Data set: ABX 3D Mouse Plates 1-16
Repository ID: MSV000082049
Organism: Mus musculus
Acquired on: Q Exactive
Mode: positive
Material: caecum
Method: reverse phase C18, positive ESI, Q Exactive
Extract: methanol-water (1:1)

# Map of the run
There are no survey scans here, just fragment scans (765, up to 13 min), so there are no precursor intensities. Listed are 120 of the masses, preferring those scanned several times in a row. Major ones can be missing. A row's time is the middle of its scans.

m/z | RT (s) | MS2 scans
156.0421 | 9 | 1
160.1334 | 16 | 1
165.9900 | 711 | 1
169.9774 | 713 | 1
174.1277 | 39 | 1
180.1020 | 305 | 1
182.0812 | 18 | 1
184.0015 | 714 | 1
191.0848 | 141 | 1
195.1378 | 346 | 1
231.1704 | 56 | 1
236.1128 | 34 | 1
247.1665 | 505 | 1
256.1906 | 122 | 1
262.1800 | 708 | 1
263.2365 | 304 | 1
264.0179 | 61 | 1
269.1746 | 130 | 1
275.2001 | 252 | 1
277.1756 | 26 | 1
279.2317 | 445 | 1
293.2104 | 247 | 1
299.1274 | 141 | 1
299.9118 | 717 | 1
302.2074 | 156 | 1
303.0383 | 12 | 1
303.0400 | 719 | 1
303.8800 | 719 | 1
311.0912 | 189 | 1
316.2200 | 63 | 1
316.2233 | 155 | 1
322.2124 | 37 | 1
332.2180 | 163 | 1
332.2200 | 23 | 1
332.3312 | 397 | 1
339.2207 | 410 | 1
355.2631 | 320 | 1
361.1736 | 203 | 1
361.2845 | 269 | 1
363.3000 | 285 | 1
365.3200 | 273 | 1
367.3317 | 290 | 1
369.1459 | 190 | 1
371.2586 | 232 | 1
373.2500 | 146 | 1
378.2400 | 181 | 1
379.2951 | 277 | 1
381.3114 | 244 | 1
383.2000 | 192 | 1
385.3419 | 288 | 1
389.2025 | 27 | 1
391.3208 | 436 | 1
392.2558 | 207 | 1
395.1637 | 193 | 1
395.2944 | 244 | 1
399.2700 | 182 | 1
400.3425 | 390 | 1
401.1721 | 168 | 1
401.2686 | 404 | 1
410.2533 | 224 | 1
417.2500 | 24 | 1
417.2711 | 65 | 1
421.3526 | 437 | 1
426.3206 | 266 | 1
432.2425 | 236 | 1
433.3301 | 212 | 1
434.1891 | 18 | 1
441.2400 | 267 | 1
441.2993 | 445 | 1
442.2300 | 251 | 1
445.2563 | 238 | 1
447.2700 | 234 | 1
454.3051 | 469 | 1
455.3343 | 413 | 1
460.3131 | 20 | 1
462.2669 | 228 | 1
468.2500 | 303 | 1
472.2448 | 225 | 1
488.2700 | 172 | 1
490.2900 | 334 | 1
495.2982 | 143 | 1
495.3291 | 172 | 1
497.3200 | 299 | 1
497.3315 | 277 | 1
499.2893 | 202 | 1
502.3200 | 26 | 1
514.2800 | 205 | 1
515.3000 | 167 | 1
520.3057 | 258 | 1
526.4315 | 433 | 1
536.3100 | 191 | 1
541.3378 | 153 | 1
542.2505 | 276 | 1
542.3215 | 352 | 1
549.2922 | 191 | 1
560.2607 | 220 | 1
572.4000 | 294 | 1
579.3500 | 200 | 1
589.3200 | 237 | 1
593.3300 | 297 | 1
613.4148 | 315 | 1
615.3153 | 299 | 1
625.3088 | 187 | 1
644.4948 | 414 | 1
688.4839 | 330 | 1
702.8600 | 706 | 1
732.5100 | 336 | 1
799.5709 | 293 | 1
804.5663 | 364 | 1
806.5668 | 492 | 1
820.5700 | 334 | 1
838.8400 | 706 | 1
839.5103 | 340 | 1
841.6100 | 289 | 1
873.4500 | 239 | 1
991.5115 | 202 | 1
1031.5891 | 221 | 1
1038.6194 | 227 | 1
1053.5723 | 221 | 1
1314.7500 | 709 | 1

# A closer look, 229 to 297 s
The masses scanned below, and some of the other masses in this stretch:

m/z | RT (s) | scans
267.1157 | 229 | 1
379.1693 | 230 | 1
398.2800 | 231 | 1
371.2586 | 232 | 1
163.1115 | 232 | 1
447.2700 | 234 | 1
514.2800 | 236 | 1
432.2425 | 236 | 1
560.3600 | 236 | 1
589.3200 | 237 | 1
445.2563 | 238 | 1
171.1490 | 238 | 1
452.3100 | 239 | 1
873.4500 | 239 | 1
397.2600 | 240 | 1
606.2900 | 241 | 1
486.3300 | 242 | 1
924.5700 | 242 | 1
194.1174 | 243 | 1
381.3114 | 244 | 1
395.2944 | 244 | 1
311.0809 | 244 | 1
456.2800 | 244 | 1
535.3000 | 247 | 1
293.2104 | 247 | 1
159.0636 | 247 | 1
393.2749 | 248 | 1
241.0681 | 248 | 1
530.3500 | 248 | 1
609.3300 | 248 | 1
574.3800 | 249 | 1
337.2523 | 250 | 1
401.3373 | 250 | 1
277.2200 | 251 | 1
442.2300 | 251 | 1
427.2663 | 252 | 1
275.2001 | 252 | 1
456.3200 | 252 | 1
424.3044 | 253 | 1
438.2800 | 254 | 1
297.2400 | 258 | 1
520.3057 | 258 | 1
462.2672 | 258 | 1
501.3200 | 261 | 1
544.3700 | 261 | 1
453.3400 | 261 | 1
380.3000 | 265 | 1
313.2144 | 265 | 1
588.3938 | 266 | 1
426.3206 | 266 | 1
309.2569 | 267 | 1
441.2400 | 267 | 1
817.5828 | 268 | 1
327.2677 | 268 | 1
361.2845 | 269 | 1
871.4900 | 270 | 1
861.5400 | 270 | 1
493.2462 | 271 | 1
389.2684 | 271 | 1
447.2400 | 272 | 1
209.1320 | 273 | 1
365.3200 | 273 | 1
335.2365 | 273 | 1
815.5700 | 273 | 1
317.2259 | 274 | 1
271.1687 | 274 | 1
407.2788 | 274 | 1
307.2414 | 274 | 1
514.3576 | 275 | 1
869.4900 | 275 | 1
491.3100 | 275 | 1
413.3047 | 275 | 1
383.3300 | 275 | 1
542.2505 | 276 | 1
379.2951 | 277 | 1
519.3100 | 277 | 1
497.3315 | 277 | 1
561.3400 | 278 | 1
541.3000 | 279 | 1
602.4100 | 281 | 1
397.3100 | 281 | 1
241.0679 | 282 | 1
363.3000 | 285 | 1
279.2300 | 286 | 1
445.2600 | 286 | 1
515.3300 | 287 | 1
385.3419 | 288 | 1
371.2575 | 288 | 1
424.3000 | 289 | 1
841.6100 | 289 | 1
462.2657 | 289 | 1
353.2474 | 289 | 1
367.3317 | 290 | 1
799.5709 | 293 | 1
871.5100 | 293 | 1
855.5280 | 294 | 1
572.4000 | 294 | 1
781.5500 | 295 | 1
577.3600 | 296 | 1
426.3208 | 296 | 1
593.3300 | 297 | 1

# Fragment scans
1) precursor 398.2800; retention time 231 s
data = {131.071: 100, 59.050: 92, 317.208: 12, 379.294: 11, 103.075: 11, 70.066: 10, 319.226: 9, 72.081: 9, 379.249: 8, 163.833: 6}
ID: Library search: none. No confident formula. Low-mass fragments fit 131.071 C6H11O3+, 103.075 C5H11O2+, 72.081 C4H10N+, 70.066 C4H8N+, 59.050 C3H7O+.

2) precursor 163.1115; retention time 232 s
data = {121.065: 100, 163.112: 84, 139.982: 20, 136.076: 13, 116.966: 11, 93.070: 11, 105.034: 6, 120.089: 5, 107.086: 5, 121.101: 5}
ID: Ion C11H15O+, likely [M+H]+ of C11H14O; structure open. (p = 0.86).
Peak formulas, by exact mass:
m/z 93.070 C7H9+ loss of C4H6O
m/z 105.034 C7H5O+ loss of C4H10
m/z 107.086 C8H11+ loss of C3H4O
m/z 121.065 C8H9O+ loss of C3H6
m/z 121.101 C9H13+ loss of C2H2O
m/z 163.112 precursor
Possible structures for C11H14O [M+H]+ (probability):
4'-Isopropylacetophenone, CC(=O)c1ccc(C(C)C)cc1 0.44
none of these 0.56

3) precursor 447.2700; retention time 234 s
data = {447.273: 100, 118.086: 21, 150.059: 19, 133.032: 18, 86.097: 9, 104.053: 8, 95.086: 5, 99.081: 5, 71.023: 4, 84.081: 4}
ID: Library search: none. No confident formula. Low-mass fragments fit 118.086 C5H12NO2+, 99.081 C6H11O+, 95.086 C7H11+, 86.097 C5H12N+, 84.081 C5H10N+.

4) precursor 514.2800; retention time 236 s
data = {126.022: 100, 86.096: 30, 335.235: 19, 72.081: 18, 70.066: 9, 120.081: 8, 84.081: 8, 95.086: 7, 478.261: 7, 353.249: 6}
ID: Ion formula probably C26H44NO7S+. (p = 0.65).
Peak formulas, by exact mass:
m/z 70.066 C4H8N+
m/z 72.081 C4H10N+
m/z 84.081 C5H10N+
m/z 86.096 C5H12N+
m/z 95.086 C7H11+
m/z 120.081 C8H10N+
m/z 126.022 C2H8NO3S+
m/z 353.249 C24H33O2+
m/z 478.261 C26H40NO5S+ loss of 2 H2O

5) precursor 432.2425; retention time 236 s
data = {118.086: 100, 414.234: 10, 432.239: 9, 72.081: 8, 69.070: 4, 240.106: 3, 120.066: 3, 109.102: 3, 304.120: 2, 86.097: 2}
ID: Ion formula probably C21H38NO6S+. This scan alone may not settle the call. (p = 0.67).
Peak formulas, by exact mass:
m/z 72.081 C4H10N+
m/z 118.086 C5H12NO2+
m/z 432.239 precursor

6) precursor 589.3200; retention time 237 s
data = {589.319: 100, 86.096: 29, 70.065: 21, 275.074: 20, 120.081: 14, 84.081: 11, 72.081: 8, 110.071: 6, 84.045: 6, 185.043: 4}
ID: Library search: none. No confident formula. Low-mass fragments fit 120.081 C8H10N+, 110.071 C5H8N3+, 86.096 C5H12N+, 84.081 C5H10N+, 84.045 C4H6NO+, 72.081 C4H10N+, 70.065 C4H8N+.

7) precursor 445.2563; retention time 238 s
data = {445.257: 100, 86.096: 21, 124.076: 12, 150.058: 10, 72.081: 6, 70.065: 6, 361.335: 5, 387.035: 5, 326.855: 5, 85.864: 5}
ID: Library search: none. No confident formula. Low-mass fragments fit 124.076 C7H10NO+, 86.096 C5H12N+, 72.081 C4H10N+, 70.065 C4H8N+.

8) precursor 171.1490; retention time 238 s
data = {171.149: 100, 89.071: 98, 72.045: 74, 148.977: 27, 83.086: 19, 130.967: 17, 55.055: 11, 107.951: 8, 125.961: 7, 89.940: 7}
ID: Ion C9H19N2O+, likely [M+H]+ of C9H18N2O; structure open. (p = 0.88).
Peak formulas, by exact mass:
m/z 55.055 C4H7+
m/z 72.045 C3H6NO+ loss of C6H13N
m/z 83.086 C6H11+ loss of C3H8N2O
m/z 89.071 C3H9N2O+ loss of C6H10
m/z 171.149 precursor
Possible structures for C9H18N2O [M+H]+ (probability):
3-Cyclohexyl-1,1-dimethylurea, CN(C)C(=O)NC1CCCCC1 0.28
none of these 0.72

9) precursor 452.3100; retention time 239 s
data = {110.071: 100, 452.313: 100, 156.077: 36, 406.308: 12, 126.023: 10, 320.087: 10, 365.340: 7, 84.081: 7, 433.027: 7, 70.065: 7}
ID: Ion C24H42N3O5+, likely [M+H]+ of C24H41N3O5; structure open. (p = 0.78).
Peak formulas, by exact mass:
m/z 70.065 C4H8N+
m/z 84.081 C5H10N+
m/z 110.071 C5H8N3+
m/z 156.077 C6H10N3O2+
m/z 406.308 C23H40N3O3+ loss of CH2O2
m/z 452.313 precursor
Possible structures for C24H41N3O5 [M+H]+ (probability):
O=C(O)CCCCCCCCCCCCCCCCC(=O)NC(Cc1cnc[nH]1)C(=O)O (in silico) 0.12
O=C(CCCCCCCC1OC1CCCCCCCCO)NC(Cc1cnc[nH]1)C(=O)O (in silico) 0.07
none of these 0.81

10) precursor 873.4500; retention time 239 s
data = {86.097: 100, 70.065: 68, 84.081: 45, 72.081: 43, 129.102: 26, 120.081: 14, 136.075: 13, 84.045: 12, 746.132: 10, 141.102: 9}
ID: Ion formula probably C43H62N8NaO10+. This ion alone may not settle the call. (p = 0.71).
Peak formulas, by exact mass:
m/z 70.065 C4H8N+
m/z 72.081 C4H10N+
m/z 84.045 C4H6NO+
m/z 84.081 C5H10N+
m/z 86.097 C5H12N+
m/z 120.081 C8H10N+
m/z 129.102 C6H13N2O+
m/z 136.075 C8H10NO+
m/z 141.102 C7H13N2O+

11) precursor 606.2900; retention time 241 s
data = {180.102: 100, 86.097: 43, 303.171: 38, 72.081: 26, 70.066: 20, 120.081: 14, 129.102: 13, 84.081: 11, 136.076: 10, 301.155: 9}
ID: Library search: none. No confident formula. Low-mass fragments fit 129.102 C6H13N2O+, 120.081 C8H10N+, 86.097 C5H12N+, 84.081 C5H10N+, 72.081 C4H10N+, 70.066 C4H8N+.

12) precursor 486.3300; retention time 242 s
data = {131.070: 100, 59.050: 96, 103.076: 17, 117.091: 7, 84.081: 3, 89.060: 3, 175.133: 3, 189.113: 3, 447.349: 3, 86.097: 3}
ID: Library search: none. No confident formula. Low-mass fragments fit 131.070 C6H11O3+, 117.091 C6H13O2+, 103.076 C5H11O2+, 59.050 C3H7O+.

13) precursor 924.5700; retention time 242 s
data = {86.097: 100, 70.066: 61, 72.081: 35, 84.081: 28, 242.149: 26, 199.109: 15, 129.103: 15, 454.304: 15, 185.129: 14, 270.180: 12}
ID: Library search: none. No confident formula. Low-mass fragments fit 129.103 C6H13N2O+, 86.097 C5H12N+, 84.081 C5H10N+, 72.081 C4H10N+, 70.066 C4H8N+.

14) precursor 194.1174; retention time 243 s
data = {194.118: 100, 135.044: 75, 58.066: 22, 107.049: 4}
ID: Tentatively (4-carboxyphenyl)methyl-trimethylazanium, C[N+](C)(C)Cc1ccc(C(=O)O)cc1 (C11H16NO2, [M]+). (p = 0.58).
Peak formulas, by exact mass:
m/z 58.066 C3H8N+
m/z 107.049 C7H7O+ loss of C4H9NO
m/z 135.044 C8H7O2+ loss of C3H9N
m/z 194.118 precursor
Possible structures for C11H16NO2 [M]+ (probability):
(4-carboxyphenyl)methyl-trimethylazanium, C[N+](C)(C)Cc1ccc(C(=O)O)cc1 0.58
(3-carboxyphenyl)methyl-trimethylazanium, C[N+](C)(C)Cc1cccc(C(=O)O)c1 0.06
none of these 0.36

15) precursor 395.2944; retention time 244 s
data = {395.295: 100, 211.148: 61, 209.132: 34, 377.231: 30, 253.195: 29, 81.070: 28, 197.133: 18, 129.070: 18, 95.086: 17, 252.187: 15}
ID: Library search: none. No confident formula. Low-mass fragments fit 129.070 C10H9+, 95.086 C7H11+, 81.070 C6H9+.

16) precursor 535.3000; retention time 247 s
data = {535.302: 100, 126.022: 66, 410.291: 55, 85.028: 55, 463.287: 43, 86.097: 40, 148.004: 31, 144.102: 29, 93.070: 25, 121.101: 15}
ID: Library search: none. No confident formula. Low-mass fragments fit 144.102 C7H14NO2+, 121.101 C9H13+, 93.070 C7H9+, 86.097 C5H12N+, 85.028 C4H5O2+.

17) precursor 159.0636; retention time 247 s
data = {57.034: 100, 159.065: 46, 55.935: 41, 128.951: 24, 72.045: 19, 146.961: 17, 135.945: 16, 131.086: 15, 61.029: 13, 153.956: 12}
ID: Ion formula probably C5H12NaO4+. Possibly formed in the source.

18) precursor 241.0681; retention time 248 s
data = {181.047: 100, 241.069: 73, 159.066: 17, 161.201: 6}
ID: Tentatively triacetin, CC(=O)OCC(COC(C)=O)OC(C)=O (C9H14O6, [M+Na]+). (p = 0.58).
Peak formulas, by exact mass:
m/z 159.066 C7H11O4+ loss of C2H3NaO2
m/z 181.047 C7H10NaO4+ loss of C2H4O2
m/z 241.069 precursor
Possible structures for C9H14O6 [M+Na]+ (probability):
triacetin, CC(=O)OCC(COC(C)=O)OC(C)=O 0.58
dimethyl 3-acetyloxypentanedioate, COC(=O)CC(CC(=O)OC)OC(C)=O 0.05
none of these 0.37

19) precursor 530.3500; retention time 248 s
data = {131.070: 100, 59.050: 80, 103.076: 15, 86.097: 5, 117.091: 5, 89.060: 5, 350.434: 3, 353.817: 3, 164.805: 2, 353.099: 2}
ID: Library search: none. Formula candidates: C28H52NO6S+ 0.39; C31H48NO6+ 0.11. Low-mass fragments fit 131.070 C6H11O3+, 117.091 C6H13O2+, 103.076 C5H11O2+, 86.097 C5H12N+, 59.050 C3H7O+.

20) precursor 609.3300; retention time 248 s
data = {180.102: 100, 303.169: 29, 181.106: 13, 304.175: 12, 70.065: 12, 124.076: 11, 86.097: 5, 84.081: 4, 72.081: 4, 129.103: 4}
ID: Ion formula probably C33H45N4O7+. (p = 0.87). Likely class: Tetrapyrroles and derivatives.
Peak formulas, by exact mass:
m/z 70.065 C4H8N+
m/z 84.081 C5H10N+
m/z 86.097 C5H12N+
m/z 124.076 C7H10NO+
m/z 180.102 C10H14NO2+
m/z 303.169 C17H23N2O3+

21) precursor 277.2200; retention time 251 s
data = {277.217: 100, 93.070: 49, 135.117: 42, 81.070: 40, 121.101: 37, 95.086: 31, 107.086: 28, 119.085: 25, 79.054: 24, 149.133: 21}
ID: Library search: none. Formula candidates: C15H33O2S+ 0.14.

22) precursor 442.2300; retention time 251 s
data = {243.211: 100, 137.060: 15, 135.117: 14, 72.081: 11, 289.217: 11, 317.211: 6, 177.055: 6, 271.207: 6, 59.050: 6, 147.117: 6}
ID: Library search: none. No confident formula. Low-mass fragments fit 147.117 C11H15+, 135.117 C10H15+, 72.081 C4H10N+, 59.050 C3H7O+.

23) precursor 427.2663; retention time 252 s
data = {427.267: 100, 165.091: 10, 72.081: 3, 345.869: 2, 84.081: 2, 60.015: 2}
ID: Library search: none. No confident formula. Low-mass fragments fit 84.081 C5H10N+, 72.081 C4H10N+.

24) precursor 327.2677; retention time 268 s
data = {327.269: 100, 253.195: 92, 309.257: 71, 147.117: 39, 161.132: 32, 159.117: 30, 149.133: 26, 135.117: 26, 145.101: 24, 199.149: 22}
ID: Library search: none. No confident formula. Neutral losses: H2O to 309.257. Low-mass fragments fit 161.132 C12H17+, 159.117 C12H15+, 149.133 C11H17+, 147.117 C11H15+, 145.101 C11H13+, 135.117 C10H15+.

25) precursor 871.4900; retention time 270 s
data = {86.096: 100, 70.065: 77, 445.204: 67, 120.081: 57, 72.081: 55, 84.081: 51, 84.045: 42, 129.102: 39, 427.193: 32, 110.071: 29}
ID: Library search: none. No confident formula. Low-mass fragments fit 120.081 C8H10N+, 110.071 C5H8N3+, 86.096 C5H12N+, 84.081 C5H10N+, 84.045 C4H6NO+, 72.081 C4H10N+, 70.065 C4H8N+.

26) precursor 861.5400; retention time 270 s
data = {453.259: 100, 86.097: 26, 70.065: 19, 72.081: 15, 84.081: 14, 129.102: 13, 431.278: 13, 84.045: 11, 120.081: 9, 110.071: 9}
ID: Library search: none. No confident formula. Low-mass fragments fit 129.102 C6H13N2O+, 120.081 C8H10N+, 110.071 C5H8N3+, 86.097 C5H12N+, 84.081 C5H10N+, 84.045 C4H6NO+, 72.081 C4H10N+, 70.065 C4H8N+.

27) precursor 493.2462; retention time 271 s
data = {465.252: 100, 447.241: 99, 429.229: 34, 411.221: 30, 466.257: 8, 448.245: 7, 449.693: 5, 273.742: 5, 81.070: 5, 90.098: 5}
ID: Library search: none. Formula candidates: C32H33N2O3+ 0.15. Neutral losses: CO to 465.252, CH2O2 to 447.241, CH2O2 + H2O to 429.229.

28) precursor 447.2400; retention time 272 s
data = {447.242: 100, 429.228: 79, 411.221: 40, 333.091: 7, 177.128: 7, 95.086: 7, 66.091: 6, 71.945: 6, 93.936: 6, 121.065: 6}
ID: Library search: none. No confident formula. Neutral losses: 2 H2O to 411.221. Low-mass fragments fit 121.065 C8H9O+, 95.086 C7H11+.

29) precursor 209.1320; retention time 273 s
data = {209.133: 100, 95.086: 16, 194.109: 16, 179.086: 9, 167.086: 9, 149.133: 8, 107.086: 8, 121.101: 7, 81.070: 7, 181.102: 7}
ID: Ion formula probably C16H17+. (p = 0.85).
Peak formulas, by exact mass:
m/z 81.070 C6H9+
m/z 95.086 C7H11+
m/z 107.086 C8H11+
m/z 121.101 C9H13+ loss of C7H4
m/z 167.086 C13H11+ loss of C3H6
m/z 179.086 C14H11+ loss of C2H6
m/z 181.102 C14H13+ loss of C2H4
m/z 194.109 C15H14+•
m/z 209.133 precursor

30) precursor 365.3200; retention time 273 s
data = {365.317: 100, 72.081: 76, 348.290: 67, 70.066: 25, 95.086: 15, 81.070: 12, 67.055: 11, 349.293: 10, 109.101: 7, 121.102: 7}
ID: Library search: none. No confident formula. Low-mass fragments fit 121.102 C9H13+, 109.101 C8H13+, 95.086 C7H11+, 81.070 C6H9+, 72.081 C4H10N+, 70.066 C4H8N+, 67.055 C5H7+.

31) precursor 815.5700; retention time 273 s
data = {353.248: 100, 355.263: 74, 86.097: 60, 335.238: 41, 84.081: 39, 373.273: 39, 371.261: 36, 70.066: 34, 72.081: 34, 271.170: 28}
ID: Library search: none. No confident formula. Low-mass fragments fit 86.097 C5H12N+, 84.081 C5H10N+, 72.081 C4H10N+, 70.066 C4H8N+.

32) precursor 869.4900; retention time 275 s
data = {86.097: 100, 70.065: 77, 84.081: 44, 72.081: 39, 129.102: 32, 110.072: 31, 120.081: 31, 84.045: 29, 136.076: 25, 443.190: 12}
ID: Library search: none. No confident formula. Low-mass fragments fit 120.081 C8H10N+, 86.097 C5H12N+, 84.081 C5H10N+, 84.045 C4H6NO+, 72.081 C4H10N+, 70.065 C4H8N+.

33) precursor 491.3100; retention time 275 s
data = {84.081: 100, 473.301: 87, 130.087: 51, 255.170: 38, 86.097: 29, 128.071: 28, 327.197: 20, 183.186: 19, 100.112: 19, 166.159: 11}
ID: Ion formula probably C27H43N2O6+. (p = 0.77).
Peak formulas, by exact mass:
m/z 84.081 C5H10N+
m/z 86.097 C5H12N+
m/z 100.112 C6H14N+
m/z 128.071 C6H10NO2+
m/z 130.087 C6H12NO2+
m/z 166.159 C11H20N+
m/z 183.186 C11H23N2+
m/z 255.170 C13H23N2O3+
m/z 327.197 C21H27O3+
m/z 473.301 C27H41N2O5+ loss of H2O

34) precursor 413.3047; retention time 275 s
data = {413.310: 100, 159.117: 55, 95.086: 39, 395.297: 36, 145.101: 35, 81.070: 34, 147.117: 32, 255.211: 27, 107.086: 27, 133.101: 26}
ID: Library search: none. No confident formula. Low-mass fragments fit 159.117 C12H15+, 147.117 C11H15+, 145.101 C11H13+, 133.101 C10H13+, 107.086 C8H11+, 95.086 C7H11+, 81.070 C6H9+.

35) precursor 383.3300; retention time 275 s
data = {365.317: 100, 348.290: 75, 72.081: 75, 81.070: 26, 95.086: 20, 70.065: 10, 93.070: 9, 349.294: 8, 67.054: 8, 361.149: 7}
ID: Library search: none. No confident formula. Low-mass fragments fit 95.086 C7H11+, 93.070 C7H9+, 81.070 C6H9+, 72.081 C4H10N+, 70.065 C4H8N+, 67.054 C5H7+.

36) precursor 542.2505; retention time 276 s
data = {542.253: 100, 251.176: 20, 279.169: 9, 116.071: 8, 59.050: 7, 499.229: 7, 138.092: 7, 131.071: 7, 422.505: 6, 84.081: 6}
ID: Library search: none. No confident formula. Low-mass fragments fit 138.092 C8H12NO+, 131.071 C6H11O3+, 116.071 C5H10NO2+, 84.081 C5H10N+, 59.050 C3H7O+.

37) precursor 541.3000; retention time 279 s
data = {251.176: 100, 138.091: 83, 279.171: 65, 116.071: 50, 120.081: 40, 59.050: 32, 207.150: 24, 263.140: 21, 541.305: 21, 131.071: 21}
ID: Ion C29H41N4O6+, likely [M+H]+ of C29H40N4O6; structure open. (p = 0.74).
Peak formulas, by exact mass:
m/z 59.050 C3H7O+
m/z 116.071 C5H10NO2+
m/z 120.081 C8H10N+
m/z 131.071 C6H11O3+
m/z 138.091 C8H12NO+
m/z 207.150 C12H19N2O+
m/z 251.176 C14H23N2O2+
m/z 263.140 C14H19N2O3+
m/z 279.171 C15H23N2O3+
m/z 541.305 precursor

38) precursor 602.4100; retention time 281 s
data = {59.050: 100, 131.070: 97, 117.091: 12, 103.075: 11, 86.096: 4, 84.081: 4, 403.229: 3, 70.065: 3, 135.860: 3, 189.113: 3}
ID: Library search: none. Formula candidates: C28H60NO12+ 0.67. Top candidate: [M+NH4]+ of C28H56O12. Assuming C28H60NO12+: assigned product ions: 131.070 C6H11O3+, 117.091 C6H13O2+, 103.075 C5H11O2+, 59.050 C3H7O+.

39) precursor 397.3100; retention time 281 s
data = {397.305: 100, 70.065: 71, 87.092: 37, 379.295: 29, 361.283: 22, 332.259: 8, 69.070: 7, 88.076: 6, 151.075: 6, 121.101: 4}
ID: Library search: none. No confident formula. Low-mass fragments fit 121.101 C9H13+, 88.076 C4H10NO+, 87.092 C4H11N2+, 70.065 C4H8N+, 69.070 C5H9+.

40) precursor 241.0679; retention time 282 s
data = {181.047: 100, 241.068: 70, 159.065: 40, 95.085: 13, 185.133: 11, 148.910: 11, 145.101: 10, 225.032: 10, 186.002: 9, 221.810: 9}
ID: Tentatively triacetin, CC(=O)OCC(COC(C)=O)OC(C)=O (C9H14O6, [M+Na]+). This scan alone may not settle the call. (p = 0.55).
Peak formulas, by exact mass:
m/z 95.085 C7H11+
m/z 159.065 C7H11O4+ loss of C2H3NaO2
m/z 181.047 C7H10NaO4+ loss of C2H4O2
m/z 241.068 precursor
Possible structures for C9H14O6 [M+Na]+ (probability):
triacetin, CC(=O)OCC(COC(C)=O)OC(C)=O 0.55
dimethyl 3-acetyloxypentanedioate, COC(=O)CC(CC(=O)OC)OC(C)=O 0.05
none of these 0.40

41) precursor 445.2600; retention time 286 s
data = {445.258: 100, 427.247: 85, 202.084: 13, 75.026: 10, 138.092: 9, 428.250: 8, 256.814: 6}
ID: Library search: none. Formula candidates: C26H37O6+ 0.46. Low-mass fragments fit 138.092 C8H12NO+.

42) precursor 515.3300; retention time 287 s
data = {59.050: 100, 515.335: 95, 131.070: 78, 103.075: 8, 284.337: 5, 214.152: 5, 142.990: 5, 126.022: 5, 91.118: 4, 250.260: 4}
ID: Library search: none. Formula candidates: C30H47N2O3S+ 0.29. Low-mass fragments fit 131.070 C6H11O3+, 59.050 C3H7O+.

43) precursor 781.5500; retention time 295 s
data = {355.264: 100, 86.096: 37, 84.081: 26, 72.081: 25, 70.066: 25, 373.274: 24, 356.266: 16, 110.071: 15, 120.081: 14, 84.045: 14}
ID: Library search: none. No confident formula. Low-mass fragments fit 120.081 C8H10N+, 110.071 C5H8N3+, 86.096 C5H12N+, 84.081 C5H10N+, 84.045 C4H6NO+, 72.081 C4H10N+, 70.066 C4H8N+.

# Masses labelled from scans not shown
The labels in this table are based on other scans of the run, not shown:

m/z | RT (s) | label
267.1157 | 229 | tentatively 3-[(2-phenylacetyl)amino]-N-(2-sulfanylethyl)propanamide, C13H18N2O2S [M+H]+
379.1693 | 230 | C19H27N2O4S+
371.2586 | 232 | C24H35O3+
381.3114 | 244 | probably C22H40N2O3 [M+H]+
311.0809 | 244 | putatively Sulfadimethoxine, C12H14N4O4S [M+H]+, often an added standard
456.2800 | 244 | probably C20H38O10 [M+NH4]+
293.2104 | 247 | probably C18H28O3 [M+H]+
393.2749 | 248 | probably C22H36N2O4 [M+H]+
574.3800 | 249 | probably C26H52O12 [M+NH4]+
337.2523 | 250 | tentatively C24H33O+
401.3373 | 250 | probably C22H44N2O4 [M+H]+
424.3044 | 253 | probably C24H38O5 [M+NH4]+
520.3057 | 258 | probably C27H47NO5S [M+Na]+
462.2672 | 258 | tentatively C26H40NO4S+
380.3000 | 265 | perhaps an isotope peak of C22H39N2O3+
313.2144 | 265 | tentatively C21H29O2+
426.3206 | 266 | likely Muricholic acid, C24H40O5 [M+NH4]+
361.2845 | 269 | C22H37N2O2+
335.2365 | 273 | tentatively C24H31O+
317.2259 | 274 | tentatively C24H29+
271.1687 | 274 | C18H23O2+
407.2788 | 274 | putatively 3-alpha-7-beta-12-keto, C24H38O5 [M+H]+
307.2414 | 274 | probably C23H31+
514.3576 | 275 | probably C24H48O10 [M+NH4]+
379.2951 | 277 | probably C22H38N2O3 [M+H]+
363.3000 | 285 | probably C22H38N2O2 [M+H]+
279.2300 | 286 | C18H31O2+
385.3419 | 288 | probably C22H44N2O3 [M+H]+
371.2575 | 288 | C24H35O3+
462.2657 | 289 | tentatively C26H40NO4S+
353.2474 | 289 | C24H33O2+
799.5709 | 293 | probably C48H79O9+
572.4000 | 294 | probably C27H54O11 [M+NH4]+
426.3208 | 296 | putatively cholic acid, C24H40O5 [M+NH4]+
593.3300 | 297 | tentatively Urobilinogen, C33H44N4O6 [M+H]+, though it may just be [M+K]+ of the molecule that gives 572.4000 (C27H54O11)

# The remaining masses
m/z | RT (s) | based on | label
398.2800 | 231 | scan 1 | no label
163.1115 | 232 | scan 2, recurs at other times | probably C11H14O [M+H]+ (perhaps background, or a peak's tail)
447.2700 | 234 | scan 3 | no label
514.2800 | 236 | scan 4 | tentatively C26H44NO7S+
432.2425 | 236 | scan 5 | tentatively C21H38NO6S+
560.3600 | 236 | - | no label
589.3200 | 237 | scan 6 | no label
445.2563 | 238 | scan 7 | no label
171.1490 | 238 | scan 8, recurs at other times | probably C9H18N2O [M+H]+ (perhaps background, or a peak's tail)
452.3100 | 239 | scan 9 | probably C24H41N3O5 [M+H]+
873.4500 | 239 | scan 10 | tentatively C43H62N8NaO10+
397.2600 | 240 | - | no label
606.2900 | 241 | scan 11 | no label
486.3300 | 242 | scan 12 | no label
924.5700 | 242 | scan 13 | no label
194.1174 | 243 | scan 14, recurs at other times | tentatively (4-carboxyphenyl)methyl-trimethylazanium, C11H16NO2 [M]+, usually a lab contaminant (perhaps background, or a peak's tail)
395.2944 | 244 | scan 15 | no label
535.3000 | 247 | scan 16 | no label
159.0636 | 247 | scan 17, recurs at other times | tentatively C5H12NaO4+ (perhaps background, or a peak's tail)
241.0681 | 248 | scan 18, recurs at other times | tentatively triacetin, C9H14O6 [M+Na]+ (perhaps background, or a peak's tail)
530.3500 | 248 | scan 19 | no label
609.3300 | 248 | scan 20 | tentatively C33H45N4O7+
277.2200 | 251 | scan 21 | no label
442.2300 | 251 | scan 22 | no label
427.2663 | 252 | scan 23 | no label
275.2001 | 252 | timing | probably [M+H-H2O]+ of the molecule that gives 293.2104 (C18H28O3)
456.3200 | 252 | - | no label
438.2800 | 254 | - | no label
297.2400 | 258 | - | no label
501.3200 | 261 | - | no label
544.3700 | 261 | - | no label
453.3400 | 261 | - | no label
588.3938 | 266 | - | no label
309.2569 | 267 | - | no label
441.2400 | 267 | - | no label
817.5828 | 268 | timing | probably [2M+H]+ of the molecule that gives 426.3206 (likely Muricholic acid)
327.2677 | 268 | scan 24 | no label
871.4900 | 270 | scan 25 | no label
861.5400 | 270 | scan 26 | no label
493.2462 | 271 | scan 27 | no label
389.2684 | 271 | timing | probably [M+H-H2O]+ of the molecule that gives 407.2788 (putatively 3-alpha-7-beta-12-keto)
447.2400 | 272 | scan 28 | no label
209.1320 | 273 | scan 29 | tentatively C16H17+
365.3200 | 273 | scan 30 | no label
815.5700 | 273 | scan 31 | no label
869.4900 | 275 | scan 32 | no label
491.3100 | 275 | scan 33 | tentatively C27H43N2O6+
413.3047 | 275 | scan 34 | no label
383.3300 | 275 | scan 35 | no label
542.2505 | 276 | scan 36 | no label
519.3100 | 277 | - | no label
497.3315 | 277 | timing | probably [M+H]+ of the molecule that gives 514.3576 (C24H48O10)
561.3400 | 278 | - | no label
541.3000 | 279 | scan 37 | probably C29H40N4O6 [M+H]+
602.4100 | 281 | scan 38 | no label
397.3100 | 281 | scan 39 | no label
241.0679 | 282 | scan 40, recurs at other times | tentatively triacetin, C9H14O6 [M+Na]+ (perhaps background, or a peak's tail)
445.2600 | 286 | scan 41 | no label
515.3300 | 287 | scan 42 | no label
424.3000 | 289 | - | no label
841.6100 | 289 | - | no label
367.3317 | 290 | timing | probably [M+H-H2O]+ of the molecule that gives 385.3419 (C22H44N2O3)
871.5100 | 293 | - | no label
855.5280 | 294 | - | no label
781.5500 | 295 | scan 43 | no label
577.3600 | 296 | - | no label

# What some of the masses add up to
- At 247 s, 2 masses probably come from one molecule, C18H28O3: 293.2104 [M+H]+ and 275.2001 [M+H-H2O]+.
- At 266 s, 2 masses probably come from one molecule, likely Muricholic acid (C24H40O5): 426.3206 [M+NH4]+ and 817.5828 [2M+H]+.
- At 274 s, 2 masses probably come from one molecule, putatively 3-alpha-7-beta-12-keto (C24H38O5): 407.2788 [M+H]+ and 389.2684 [M+H-H2O]+.
- At 275 s, 2 masses probably come from one molecule, C24H48O10: 514.3576 [M+NH4]+ and 497.3315 [M+H]+.
- At 288 s, 2 masses probably come from one molecule, C22H44N2O3: 385.3419 [M+H]+ and 367.3317 [M+H-H2O]+.